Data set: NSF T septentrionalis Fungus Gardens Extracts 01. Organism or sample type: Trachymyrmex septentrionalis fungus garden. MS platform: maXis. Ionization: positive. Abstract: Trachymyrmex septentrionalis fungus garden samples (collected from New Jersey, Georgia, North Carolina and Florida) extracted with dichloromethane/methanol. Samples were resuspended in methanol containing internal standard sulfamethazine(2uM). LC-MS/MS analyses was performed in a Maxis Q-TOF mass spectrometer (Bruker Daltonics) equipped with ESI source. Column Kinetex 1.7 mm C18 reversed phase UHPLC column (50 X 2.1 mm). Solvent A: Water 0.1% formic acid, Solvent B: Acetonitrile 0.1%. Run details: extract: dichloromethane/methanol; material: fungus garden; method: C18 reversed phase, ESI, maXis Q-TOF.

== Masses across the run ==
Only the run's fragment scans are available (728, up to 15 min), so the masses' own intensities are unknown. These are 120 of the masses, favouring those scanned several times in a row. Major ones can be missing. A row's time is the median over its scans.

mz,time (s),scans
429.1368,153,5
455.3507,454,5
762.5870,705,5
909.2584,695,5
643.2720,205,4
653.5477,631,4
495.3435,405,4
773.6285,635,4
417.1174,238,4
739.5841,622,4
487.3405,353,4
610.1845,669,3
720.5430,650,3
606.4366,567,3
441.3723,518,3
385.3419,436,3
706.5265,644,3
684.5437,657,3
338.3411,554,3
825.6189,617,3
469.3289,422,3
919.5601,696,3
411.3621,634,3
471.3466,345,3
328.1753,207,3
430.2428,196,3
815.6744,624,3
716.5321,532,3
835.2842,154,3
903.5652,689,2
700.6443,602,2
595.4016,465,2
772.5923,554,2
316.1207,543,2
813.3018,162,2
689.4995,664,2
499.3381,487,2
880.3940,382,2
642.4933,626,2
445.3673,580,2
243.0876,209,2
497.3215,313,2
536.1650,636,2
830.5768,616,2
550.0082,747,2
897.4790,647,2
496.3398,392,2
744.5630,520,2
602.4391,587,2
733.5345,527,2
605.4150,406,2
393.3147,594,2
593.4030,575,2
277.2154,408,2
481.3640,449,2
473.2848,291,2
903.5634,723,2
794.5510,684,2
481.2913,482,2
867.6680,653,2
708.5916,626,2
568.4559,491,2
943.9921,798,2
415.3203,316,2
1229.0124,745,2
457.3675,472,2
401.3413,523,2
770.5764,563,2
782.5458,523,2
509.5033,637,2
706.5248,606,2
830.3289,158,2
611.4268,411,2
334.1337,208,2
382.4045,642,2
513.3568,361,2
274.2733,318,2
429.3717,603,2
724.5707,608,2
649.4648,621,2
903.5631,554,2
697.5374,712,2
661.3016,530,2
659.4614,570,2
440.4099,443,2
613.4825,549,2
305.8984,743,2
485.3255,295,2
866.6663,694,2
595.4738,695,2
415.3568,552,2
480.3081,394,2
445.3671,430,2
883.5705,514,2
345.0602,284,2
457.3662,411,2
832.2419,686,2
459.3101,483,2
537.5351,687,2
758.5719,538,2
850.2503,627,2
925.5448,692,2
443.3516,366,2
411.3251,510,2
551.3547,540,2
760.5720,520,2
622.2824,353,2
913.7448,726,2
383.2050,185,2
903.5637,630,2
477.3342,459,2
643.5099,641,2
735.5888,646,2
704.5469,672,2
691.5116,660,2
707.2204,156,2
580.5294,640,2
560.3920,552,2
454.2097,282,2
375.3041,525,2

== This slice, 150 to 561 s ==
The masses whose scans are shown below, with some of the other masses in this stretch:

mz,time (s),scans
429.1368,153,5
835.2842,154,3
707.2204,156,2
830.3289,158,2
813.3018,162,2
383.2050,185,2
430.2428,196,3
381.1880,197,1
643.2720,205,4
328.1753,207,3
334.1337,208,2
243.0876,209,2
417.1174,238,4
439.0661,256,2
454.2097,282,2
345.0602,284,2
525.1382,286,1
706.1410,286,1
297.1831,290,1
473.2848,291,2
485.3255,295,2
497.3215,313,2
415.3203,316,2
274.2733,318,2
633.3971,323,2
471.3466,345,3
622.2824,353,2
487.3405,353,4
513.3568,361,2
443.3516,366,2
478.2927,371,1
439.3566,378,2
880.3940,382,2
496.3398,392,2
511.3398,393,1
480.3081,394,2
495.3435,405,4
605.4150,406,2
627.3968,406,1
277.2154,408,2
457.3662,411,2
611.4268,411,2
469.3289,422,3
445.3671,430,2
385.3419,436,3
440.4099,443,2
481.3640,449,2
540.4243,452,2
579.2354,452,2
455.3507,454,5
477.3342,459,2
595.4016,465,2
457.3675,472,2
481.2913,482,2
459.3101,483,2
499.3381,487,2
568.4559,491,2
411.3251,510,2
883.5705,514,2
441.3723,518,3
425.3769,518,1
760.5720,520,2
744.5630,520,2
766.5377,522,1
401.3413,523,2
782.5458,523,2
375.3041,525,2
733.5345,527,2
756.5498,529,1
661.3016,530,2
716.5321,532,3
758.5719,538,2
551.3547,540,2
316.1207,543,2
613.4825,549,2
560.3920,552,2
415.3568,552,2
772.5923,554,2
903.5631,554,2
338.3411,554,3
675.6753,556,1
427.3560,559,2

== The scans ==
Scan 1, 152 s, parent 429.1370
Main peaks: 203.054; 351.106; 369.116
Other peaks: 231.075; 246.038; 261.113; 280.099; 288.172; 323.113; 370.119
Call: Composition C17H26NaO11+; not identified further.
Assigned peaks:
  323.113: C16H19O7+
  369.116: C15H22NaO9+ (C2H4O2 lost)

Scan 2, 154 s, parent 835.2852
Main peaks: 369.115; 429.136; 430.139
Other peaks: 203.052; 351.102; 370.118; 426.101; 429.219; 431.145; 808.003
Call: Composition C34H52NaO22+; not identified further. Likely class: Prenol lipids.
Assigned peaks:
  351.102: C24H15O3+
  369.115: C15H22NaO9+
  429.136: C17H26NaO11+

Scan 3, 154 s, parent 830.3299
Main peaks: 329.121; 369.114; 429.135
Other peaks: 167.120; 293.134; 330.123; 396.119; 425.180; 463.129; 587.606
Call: Composition C34H56NO22+; not identified further. Another ion of the same compound would help confirm this.
Assigned peaks:
  329.121: C15H21O8+
  369.114: C27H15NO+•
  396.119: C22H20O7+•
  425.180: C21H29O9+
  429.135: C26H21O6+
  463.129: C15H27O16+

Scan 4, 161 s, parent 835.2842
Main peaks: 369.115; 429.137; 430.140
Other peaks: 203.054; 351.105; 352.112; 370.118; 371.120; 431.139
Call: Composition C34H52NaO22+; not identified further. Likely class: Prenol lipids.
Assigned peaks:
  351.105: C15H20NaO8+
  369.115: C15H22NaO9+
  429.137: C17H26NaO11+

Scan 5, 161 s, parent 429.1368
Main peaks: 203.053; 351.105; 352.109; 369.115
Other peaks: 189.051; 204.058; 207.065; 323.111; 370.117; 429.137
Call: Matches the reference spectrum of 8-O-acetylharpagide. Formula C17H26O11, ion [M+Na]+, structure CC(=O)OC1(C)CC(O)C2(O)C=COC(OC3OC(CO)C(O)C(O)C3O)C12. Isomers are not excluded. (Prenol lipids).
Assigned peaks:
  203.053: C6H12NaO6+
  351.105: C15H20NaO8+ (C2H6O3 lost)
  369.115: C15H22NaO9+ (C2H4O2 lost)
  429.137: C17H26NaO11+ precursor

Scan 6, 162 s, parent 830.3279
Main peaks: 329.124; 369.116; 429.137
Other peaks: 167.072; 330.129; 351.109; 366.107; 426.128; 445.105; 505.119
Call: Elutes with scan 5, and together they fit one molecule, C17H26O11, as [M+Na]+ there and [2M+NH4]+ here. Tentatively 8-O-acetylharpagide, CC(=O)OC1(C)CC(O)C2(O)C=COC(OC3OC(CO)C(O)C(O)C3O)C12 or a related isomer (C17H26O11, [2M+NH4]+). Likely class: Prenol lipids. Another ion of the same compound would help confirm this.
Assigned peaks:
  167.072: C12H9N+•
  329.124: C18H19NO5+•
  369.116: C17H21O9+
  429.137: C19H25O11+
  505.119: C20H25O15+

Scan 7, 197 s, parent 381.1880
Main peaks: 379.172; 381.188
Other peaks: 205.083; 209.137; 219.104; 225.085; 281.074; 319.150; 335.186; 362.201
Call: Ion formula probably C18H30NaO7+. The call may need more than this one scan.

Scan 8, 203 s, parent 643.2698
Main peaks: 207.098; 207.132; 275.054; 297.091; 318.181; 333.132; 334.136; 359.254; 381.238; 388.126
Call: Ion formula probably C32H44NaO12+. A better scan would help confirm this.

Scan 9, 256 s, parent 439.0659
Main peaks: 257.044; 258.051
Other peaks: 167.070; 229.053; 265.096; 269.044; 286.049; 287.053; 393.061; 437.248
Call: Ion formula probably C22H15O10+.
Assigned peaks:
  257.044: C14H9O5+
  269.044: C15H9O5+

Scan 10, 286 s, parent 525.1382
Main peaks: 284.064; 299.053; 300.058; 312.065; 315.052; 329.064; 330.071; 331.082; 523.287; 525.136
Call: Ion C27H25O11+, likely [M+H]+ of C27H24O11; structure open. A better scan would help confirm this.
Assigned peaks:
  299.053: C16H11O6+
  329.064: C17H13O7+
  331.082: C17H15O7+
  525.136: C27H25O11+ precursor
Chance of each structure for C27H24O11 [M+H]+:
  COc1cc(C(=O)C(CO)Oc2c(OC)cc(-c3cc(=O)c4c(O)cc(O)cc4o3)cc2OC)ccc1O (in silico) 0.15
  not listed 0.85

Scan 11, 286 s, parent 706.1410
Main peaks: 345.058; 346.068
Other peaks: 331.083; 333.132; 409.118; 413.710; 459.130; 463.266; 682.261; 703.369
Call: [2M+NH4]+ of C17H12O8; best candidate, uncertain: COc1cc2c(=O)oc3c(OC)c(O)cc4c(=O)oc(c1OC)c2c34. Likely class: Tannins. Another ion of the same compound would help confirm this.
Assigned peaks:
  331.083: C20H13NO4+•
  346.068: C17H14O8+•

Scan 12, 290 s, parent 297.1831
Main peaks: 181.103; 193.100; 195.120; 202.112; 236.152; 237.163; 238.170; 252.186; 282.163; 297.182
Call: Losses from the precursor: C2H4O2 to 237.163.

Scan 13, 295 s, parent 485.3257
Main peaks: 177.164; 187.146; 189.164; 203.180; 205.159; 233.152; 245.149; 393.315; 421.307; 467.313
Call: Composition C30H45O5+; not identified further.
Assigned peaks:
  177.164: C13H21+
  189.164: C14H21+
  203.180: C15H23+
  205.159: C14H21O+
  393.315: C28H41O+ (C2H4O4 lost)
  467.313: C30H43O4+ (H2O lost)

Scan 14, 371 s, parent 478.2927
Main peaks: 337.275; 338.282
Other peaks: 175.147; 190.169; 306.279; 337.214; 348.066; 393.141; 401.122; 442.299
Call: LPE 18:2, C23H44NO7P, [M+H]+; lysophosphatidylethanolamine by its class-specific fragments.
Assigned peaks:
  306.279: C20H36NO+
  337.214: C16H34O5P+
  337.275: C21H37O3+
  338.282: C17H41NO3P+

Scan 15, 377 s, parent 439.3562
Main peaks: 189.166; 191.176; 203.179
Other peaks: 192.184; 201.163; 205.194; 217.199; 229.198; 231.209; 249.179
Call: Composition C30H47O2+; not identified further. Likely class: Prenol lipids.
Assigned peaks:
  201.163: C15H21+
  203.179: C15H23+
  205.194: C15H25+

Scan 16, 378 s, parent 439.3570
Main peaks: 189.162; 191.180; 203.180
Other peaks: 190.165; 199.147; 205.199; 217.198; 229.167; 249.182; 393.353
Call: Composition C30H47O2+; not identified further. Likely class: Prenol lipids.
Assigned peaks:
  199.147: C15H19+
  203.180: C15H23+
  393.353: C29H45+ (CH2O2 lost)

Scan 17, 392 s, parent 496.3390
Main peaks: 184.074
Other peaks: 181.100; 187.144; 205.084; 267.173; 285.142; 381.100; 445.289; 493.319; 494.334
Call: Composition C24H51NO7P+; not identified further. Likely class: Glycerophospholipids.
Assigned peaks:
  181.100: C14H13+
  184.074: C5H15NO4P+
  267.173: C19H23O+

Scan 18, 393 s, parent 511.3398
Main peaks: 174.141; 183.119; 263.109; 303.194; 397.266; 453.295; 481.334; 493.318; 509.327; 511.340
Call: Ion formula probably C30H48NaO5+. A better scan would help confirm this. Much of the strong signal is not assigned to this ion.

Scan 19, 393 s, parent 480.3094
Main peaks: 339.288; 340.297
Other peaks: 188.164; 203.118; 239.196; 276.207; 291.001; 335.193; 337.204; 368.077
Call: Fragments are those of a lysophosphatidylethanolamine. Mass fits LPE 18:1, C23H46NO7P, as [M+H]+. Double-bond position and branching are not determined.
Assigned peaks:
  188.164: C10H22NO2+
  339.288: C21H39O3+

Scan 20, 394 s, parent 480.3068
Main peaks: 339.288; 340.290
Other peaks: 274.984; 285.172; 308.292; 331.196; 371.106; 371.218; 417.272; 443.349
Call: Level 3: LPE 18:1 | C23H46NO7P | [M+H]+. Double-bond position and branching are not determined.
Assigned peaks:
  339.288: C21H39O3+
  371.218: C16H36O7P+

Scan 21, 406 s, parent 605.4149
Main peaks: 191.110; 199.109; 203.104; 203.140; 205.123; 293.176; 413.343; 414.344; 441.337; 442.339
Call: Ion formula probably C34H57N2O7+.
Assigned peaks:
  205.123: C13H17O2+
  293.176: C20H23NO+•
  413.343: C28H45O2+
  441.337: C29H45O3+

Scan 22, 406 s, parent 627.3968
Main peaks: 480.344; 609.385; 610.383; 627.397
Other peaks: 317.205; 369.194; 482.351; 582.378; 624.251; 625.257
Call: Losses from the precursor: H2O to 609.385, CH3NO to 582.378.

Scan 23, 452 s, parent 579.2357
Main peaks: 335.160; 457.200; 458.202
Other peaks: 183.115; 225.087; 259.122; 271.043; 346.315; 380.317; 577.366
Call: Ion formula probably C34H36NaO7+. A better scan would help confirm this.
Assigned peaks:
  225.087: C13H14NaO2+
  335.160: C20H24NaO3+
Chance of each structure for C34H36O7 [M+Na]+:
  Ingenol 3,20-dibenzoate, CC1=CC23C(=O)C(C=C(COC(=O)c4ccccc4)C(O)C2(O)C1OC(=O)c1ccccc1)C1C(CC3C)C1(C)C 0.28
  not listed 0.72

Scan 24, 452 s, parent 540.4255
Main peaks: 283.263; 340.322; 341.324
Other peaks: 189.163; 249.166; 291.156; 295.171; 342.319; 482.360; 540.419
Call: Ion formula probably C31H58NO6+.
Assigned peaks:
  189.163: C14H21+
  283.263: C18H35O2+
  340.322: C21H42NO2+

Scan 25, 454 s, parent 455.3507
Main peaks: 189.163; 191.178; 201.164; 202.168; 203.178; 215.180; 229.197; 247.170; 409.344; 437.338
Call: Composition C30H47O3+; not identified further.

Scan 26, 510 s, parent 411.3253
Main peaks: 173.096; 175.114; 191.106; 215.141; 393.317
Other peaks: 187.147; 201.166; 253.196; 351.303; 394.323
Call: Composition C28H43O2+; not identified further. Likely class: Steroids and steroid derivatives.
Assigned peaks:
  173.096: C12H13O+
  187.147: C14H19+
  191.106: C12H15O2+
  253.196: C19H25+
  351.303: C26H39+ (C2H4O2 lost)

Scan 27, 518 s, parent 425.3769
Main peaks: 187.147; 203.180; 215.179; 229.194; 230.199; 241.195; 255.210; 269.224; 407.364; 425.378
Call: Composition C30H49O+; not identified further.
Assigned peaks:
  187.147: C14H19+
  203.180: C15H23+
  215.179: C16H23+
  229.194: C17H25+
  241.195: C18H25+
  255.210: C19H27+
  425.378: C30H49O+ precursor

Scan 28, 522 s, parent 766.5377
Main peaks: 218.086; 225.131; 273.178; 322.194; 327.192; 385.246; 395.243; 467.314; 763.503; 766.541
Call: Composition C43H77NO8P+; not identified further. A better scan would help confirm this.

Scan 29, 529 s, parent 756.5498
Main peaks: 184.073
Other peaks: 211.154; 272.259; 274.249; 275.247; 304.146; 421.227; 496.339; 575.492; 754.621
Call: Lipid: PC 34:3 (C42H78NO8P, [M+H]+).
Assigned peaks:
  184.073: C5H15NO4P+
  272.259: C16H34NO2+
  496.339: C24H51NO7P+

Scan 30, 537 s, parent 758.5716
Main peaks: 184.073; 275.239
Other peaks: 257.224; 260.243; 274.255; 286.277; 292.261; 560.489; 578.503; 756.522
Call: Level 3: PC 34:2 | C42H80NO8P | [M+H]+. Sum composition; the individual chains are not resolved.
Assigned peaks:
  184.073: C5H15NO4P+

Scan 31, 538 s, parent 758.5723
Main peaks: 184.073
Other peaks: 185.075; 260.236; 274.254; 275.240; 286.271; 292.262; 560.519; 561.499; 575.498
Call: [M+H]+ of PC 34:2, C42H80NO8P (rule-based lipid annotation).
Assigned peaks:
  184.073: C5H15NO4P+
  260.236: C18H30N+
  292.262: C19H34NO+
  561.499: C33H70O4P+

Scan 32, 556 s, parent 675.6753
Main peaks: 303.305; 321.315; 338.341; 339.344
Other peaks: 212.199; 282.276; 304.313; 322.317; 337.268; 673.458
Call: Composition C44H87N2O2+; not identified further. Likely class: Fatty Acyls.
Assigned peaks:
  303.305: C22H39+
  321.315: C22H41O+
  338.341: C22H44NO+

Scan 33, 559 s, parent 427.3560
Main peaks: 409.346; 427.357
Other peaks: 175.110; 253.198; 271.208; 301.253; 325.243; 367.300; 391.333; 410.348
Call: Composition C29H47O2+; not identified further.
Assigned peaks:
  301.253: C21H33O+
  367.300: C26H39O+ (C3H8O lost)
  409.346: C29H45O+ (H2O lost)
  427.357: C29H47O2+ precursor

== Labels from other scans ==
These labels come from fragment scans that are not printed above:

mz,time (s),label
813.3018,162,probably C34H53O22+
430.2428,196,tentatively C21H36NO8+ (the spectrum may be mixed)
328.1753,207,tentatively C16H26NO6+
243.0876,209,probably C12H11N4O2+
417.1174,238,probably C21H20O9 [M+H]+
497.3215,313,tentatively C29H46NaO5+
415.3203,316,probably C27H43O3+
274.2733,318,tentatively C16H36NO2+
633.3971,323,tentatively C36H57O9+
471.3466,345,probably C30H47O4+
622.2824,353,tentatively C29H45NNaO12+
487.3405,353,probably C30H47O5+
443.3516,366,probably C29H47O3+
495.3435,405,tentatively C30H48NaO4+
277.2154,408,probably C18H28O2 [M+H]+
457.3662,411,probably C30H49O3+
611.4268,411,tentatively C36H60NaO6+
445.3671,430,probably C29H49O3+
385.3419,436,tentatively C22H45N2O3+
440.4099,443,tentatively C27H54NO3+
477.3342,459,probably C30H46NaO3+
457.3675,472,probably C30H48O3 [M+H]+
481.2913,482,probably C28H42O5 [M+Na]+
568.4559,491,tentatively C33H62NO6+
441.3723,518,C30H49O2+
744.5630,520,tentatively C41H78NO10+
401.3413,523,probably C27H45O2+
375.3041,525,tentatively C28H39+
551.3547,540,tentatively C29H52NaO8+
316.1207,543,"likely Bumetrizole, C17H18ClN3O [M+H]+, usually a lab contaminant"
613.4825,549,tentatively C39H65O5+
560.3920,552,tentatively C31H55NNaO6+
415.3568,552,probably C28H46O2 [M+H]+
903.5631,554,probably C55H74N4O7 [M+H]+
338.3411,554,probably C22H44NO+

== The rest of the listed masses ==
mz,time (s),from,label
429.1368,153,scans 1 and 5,"putatively 8-O-acetylharpagide or an isomer, C17H26O11 [M+Na]+"
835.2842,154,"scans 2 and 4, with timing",probably [2M+Na]+ of the molecule that gives 429.1368 (putatively 8-O-acetylharpagide or an isomer)
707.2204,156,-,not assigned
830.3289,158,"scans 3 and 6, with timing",probably [2M+NH4]+ of the molecule that gives 429.1368 (putatively 8-O-acetylharpagide or an isomer)
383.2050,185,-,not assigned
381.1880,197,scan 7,tentatively C18H30NaO7+
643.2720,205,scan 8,tentatively C32H44NaO12+
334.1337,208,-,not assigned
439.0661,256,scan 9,tentatively C22H15O10+
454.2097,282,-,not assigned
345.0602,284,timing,probably [M+H]+ of the molecule that gives 706.1410 (C17H12O8)
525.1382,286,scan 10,probably C27H24O11 [M+H]+
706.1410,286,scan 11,"tentatively COc1cc2c(=O)oc3c(OC)c(O)cc4c(=O)oc(c1OC)c2c34, C17H12O8 [2M+NH4]+"
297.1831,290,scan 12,not assigned
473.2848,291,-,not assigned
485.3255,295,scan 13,C30H45O5+
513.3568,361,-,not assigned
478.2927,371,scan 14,"LPE 18:2, C23H44NO7P [M+H]+"
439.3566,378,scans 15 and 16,C30H47O2+
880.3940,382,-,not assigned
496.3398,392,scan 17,C24H51NO7P+
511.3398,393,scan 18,tentatively C30H48NaO5+ (the spectrum may be mixed)
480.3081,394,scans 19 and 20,"LPE 18:1, C23H46NO7P [M+H]+"
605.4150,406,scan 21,tentatively C34H57N2O7+
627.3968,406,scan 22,not assigned
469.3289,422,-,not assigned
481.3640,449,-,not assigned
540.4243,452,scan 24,tentatively C31H58NO6+
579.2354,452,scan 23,tentatively C34H36NaO7+
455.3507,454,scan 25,probably C30H47O3+
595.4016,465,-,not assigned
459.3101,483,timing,probably [M+H]+ of the molecule that gives 481.2913 (C28H42O5)
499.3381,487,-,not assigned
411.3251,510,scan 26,C28H43O2+
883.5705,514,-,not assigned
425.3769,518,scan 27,C30H49O+
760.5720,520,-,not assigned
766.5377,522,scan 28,probably C43H77NO8P+
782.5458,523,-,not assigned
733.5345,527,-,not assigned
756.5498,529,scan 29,"PC 34:3, C42H78NO8P [M+H]+"
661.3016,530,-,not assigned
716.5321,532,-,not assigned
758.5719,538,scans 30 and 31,"PC 34:2, C42H80NO8P [M+H]+"
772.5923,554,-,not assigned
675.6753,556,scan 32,C44H87N2O2+
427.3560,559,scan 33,C29H47O2+

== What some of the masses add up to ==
- At 153 s, 3 masses probably come from one molecule, putatively 8-O-acetylharpagide or an isomer (C17H26O11): 429.1368 [M+Na]+, 835.2842 [2M+Na]+ and 830.3289 [2M+NH4]+.
- At 286 s, 2 masses probably come from one molecule, tentatively COc1cc2c(=O)oc3c(OC)c(O)cc4c(=O)oc(c1OC)c2c34 (C17H12O8): 706.1410 [2M+NH4]+ and 345.0602 [M+H]+.
- At 482 s, 2 masses probably come from one molecule, C28H42O5: 481.2913 [M+Na]+ and 459.3101 [M+H]+.